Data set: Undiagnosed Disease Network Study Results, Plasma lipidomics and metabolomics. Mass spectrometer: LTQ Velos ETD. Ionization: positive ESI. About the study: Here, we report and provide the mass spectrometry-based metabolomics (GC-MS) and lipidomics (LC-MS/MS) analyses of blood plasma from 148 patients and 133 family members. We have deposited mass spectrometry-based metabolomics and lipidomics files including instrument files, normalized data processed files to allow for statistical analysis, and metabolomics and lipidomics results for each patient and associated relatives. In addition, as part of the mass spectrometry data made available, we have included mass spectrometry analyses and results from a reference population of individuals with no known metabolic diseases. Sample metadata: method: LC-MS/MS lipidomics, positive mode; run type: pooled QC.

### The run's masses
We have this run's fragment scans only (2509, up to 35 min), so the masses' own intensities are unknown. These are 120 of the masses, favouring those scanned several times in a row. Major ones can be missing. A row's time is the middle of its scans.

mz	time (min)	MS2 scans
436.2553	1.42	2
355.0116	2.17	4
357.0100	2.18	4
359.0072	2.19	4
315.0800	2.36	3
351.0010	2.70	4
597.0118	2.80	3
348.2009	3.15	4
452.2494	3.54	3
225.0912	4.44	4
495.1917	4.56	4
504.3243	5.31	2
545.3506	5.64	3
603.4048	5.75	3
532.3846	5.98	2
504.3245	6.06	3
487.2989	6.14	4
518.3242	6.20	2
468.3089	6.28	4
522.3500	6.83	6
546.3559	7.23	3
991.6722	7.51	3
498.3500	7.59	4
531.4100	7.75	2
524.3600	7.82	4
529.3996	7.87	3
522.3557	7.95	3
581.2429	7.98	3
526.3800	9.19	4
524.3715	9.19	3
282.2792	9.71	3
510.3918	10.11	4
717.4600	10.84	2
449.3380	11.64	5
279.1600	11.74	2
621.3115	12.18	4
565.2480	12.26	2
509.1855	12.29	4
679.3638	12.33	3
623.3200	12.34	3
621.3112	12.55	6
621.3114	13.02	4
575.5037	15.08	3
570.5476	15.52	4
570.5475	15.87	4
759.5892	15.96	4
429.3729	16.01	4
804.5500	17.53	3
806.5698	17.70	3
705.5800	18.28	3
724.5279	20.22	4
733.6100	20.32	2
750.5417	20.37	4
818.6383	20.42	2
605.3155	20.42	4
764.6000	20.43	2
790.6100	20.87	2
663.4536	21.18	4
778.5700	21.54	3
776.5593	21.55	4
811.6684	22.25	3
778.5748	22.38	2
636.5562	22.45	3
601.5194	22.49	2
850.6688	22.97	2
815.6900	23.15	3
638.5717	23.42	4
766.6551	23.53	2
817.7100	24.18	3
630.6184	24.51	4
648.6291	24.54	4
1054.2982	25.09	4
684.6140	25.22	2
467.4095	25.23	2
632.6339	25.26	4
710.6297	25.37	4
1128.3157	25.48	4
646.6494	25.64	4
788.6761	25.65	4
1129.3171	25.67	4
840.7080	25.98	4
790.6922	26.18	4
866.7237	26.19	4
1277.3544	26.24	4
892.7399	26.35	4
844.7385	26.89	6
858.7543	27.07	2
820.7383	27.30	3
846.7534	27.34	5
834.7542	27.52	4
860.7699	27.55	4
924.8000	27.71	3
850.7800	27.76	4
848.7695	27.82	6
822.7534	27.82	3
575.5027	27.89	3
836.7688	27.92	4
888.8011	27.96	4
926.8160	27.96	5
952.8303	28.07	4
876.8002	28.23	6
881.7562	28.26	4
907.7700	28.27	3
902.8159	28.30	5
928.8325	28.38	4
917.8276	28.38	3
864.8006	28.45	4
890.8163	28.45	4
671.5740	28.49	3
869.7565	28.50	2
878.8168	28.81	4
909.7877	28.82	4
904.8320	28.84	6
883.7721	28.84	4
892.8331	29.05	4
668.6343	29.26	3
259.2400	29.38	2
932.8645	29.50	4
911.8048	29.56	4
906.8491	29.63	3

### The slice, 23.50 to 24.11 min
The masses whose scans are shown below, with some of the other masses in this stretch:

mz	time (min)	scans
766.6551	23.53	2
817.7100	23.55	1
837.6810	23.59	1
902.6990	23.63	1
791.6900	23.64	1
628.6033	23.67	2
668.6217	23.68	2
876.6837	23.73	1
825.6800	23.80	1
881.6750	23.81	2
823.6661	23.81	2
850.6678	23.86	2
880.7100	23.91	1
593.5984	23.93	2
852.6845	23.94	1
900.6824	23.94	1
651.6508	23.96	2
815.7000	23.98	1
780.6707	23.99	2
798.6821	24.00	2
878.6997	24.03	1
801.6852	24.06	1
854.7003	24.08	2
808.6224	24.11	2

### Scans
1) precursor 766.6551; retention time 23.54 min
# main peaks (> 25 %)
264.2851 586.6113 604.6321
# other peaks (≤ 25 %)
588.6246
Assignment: The ion is C46H88NO7+. This scan alone may not settle the call.

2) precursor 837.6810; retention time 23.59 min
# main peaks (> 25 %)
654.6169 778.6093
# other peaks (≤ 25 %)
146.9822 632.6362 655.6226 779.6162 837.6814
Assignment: Probably SM 42:1;O2, C47H95N2O6P, as [M+Na]+. Confidence 0.82.
Peaks:
  m/z 146.9822 C2H5NaO4P+
  m/z 632.6362 C42H82NO2+
  m/z 778.6093 C44H86NNaO6P+ loss of C3H9N
  m/z 837.6814 C47H95N2NaO6P+ precursor

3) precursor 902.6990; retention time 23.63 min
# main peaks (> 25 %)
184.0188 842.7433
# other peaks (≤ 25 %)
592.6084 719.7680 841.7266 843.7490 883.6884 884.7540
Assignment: Best ion formula, uncertain: C54H97NO7P+. This scan alone may not settle the call. Some main peaks are unassigned, so the spectrum may be mixed.

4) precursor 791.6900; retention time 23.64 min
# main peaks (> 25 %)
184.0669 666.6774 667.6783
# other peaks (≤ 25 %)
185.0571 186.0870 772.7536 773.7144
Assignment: Best ion formula, uncertain: C45H94N2O6P+. The selected precursor is its M+2 isotope peak. Confidence 0.54.

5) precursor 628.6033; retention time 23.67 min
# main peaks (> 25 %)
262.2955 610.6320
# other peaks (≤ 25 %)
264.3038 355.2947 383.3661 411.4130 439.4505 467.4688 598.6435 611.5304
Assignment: Likely inorganic or metal-containing ion. Confidence 0.80.

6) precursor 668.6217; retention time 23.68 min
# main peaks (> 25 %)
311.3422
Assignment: The ion is C41H82NO5+. This scan alone may not settle the call. Some main peaks are unassigned, so the spectrum may be mixed.

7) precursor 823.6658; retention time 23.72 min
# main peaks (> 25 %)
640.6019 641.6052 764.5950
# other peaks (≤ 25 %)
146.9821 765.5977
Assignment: Ion C46H93N2NaO6P+, likely [M+Na]+ of C46H93N2O6P; structure open. Confidence 0.90.
Peaks:
  m/z 146.9821 C2H5NaO4P+
  m/z 764.5950 C43H84NNaO6P+ loss of C3H9N

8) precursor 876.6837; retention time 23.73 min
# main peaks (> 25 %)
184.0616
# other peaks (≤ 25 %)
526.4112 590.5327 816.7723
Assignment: Best ion formula, uncertain: C52H95NO7P+. This scan alone may not settle the call.

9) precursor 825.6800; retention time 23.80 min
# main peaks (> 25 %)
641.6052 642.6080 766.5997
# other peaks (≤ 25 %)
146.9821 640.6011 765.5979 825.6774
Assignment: A weak lead: SM 41:0;O2, C46H95N2O6P, [M+Na]+. Confidence 0.63.
Peaks:
  m/z 146.9821 C2H5NaO4P+
  m/z 825.6774 C46H95N2NaO6P+ precursor

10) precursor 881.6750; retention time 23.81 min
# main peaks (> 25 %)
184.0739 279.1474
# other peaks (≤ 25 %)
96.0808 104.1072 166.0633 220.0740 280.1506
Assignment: Ion C50H94N2O8P+, likely [M+NH4]+ of C50H90NO8P; structure open. This scan alone may not settle the call. Confidence 0.75.
Peaks:
  m/z 96.0808 C6H10N+
  m/z 104.1072 C5H14NO+
  m/z 166.0633 C5H13NO3P+
  m/z 184.0739 C5H15NO4P+
  m/z 220.0740 C8H15NO4P+
  m/z 279.1474 C11H24N2O4P+

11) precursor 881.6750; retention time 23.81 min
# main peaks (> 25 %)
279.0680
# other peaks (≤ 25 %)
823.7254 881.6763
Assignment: Ion C50H94N2O8P+, likely [M+NH4]+ of C50H90NO8P; structure open. This scan alone may not settle the call. Confidence 0.75.

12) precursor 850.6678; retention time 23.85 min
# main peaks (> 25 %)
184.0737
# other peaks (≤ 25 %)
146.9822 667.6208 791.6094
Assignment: Lipid PC O-42:5 (C50H92NO7P, [M+H]+); chains and positions are not fixed. Confidence 0.95.
Peaks:
  m/z 184.0737 C5H15NO4P+

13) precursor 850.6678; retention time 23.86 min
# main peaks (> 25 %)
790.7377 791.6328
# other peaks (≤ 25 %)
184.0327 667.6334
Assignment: Best ion formula, uncertain: C50H93NO7P+. This scan alone may not settle the call. Confidence 0.72.
Peaks:
  m/z 791.6328 C48H88O6P+ loss of C2H5NO

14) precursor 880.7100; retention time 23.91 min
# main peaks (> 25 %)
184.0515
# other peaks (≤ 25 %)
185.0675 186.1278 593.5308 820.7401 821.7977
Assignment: Probably PC O-44:4, C52H98NO7P, as [M+H]+. This scan alone may not settle the call. Confidence 0.73.
Peaks:
  m/z 185.0675 C8H11NO4+•
  m/z 186.1278 C13H16N+

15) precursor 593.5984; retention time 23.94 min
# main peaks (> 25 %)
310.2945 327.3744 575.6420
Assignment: Best ion formula, uncertain: C38H77N2O2+. Confidence 0.73.
Peaks:
  m/z 327.3744 C21H47N2+

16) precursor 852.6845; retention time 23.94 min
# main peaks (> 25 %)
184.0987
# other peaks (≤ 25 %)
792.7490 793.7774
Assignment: Best ion formula, uncertain: C50H95NO7P+. This scan alone may not settle the call.

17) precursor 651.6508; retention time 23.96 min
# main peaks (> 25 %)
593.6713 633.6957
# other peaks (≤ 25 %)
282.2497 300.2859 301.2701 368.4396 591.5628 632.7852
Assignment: Likely inorganic or metal-containing ion. This scan alone may not settle the call. Confidence 0.78.

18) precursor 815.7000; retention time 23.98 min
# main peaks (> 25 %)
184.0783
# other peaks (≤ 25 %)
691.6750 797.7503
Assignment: The ion is C47H96N2O6P+. Some main peaks are unassigned, so the spectrum may be mixed.

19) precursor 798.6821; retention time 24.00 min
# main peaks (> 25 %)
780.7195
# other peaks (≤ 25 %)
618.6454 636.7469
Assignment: The ion is C47H92NO8+. This scan alone may not settle the call. Some main peaks are unassigned, so the spectrum may be mixed.

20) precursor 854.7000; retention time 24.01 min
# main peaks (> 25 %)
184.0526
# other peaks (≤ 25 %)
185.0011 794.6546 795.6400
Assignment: Probably PC O-42:3, C50H96NO7P, as [M+H]+. This scan alone may not settle the call. Confidence 0.75.

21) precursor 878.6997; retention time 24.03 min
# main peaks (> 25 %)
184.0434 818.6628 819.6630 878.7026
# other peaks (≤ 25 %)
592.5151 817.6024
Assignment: Best ion formula, uncertain: C52H97NO7P+. This scan alone may not settle the call. Confidence 0.72.
Peaks:
  m/z 819.6630 C50H92O6P+ loss of C2H5NO
  m/z 878.7026 C52H97NO7P+ precursor

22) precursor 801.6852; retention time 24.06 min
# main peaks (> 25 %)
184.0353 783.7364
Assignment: Best ion formula, uncertain: C46H94N2O6P+. This scan alone may not settle the call.

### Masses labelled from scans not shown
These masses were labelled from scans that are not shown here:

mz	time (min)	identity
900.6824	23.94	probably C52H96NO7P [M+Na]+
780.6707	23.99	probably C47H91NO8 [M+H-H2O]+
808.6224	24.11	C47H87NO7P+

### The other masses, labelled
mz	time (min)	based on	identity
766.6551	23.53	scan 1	probably C46H88NO7+
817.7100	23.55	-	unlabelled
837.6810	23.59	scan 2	likely SM 42:1;O2, C47H95N2O6P [M+Na]+
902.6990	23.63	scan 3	tentatively C54H97NO7P+ (the spectrum may be mixed)
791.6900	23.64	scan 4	perhaps an isotope peak of C45H94N2O6P+
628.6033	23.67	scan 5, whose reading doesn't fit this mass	unlabelled
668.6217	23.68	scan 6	probably C41H82NO5+ (the spectrum may be mixed)
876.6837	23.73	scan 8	tentatively C52H95NO7P+
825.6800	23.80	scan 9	tentatively SM 41:0;O2, C46H95N2O6P [M+Na]+
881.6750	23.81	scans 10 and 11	probably C50H90NO8P [M+NH4]+
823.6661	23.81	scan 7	probably C46H93N2O6P [M+Na]+
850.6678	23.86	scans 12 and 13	PC O-42:5, C50H92NO7P [M+H]+
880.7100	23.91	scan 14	likely PC O-44:4, C52H98NO7P [M+H]+
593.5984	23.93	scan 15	tentatively C38H77N2O2+
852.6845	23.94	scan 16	tentatively C50H95NO7P+
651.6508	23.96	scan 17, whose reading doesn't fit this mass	unlabelled
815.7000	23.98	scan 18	probably C47H96N2O6P+ (the spectrum may be mixed)
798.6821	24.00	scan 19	probably C47H92NO8+ (the spectrum may be mixed)
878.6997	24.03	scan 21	tentatively C52H97NO7P+
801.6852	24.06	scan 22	tentatively C46H94N2O6P+
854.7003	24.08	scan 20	likely PC O-42:3, C50H96NO7P [M+H]+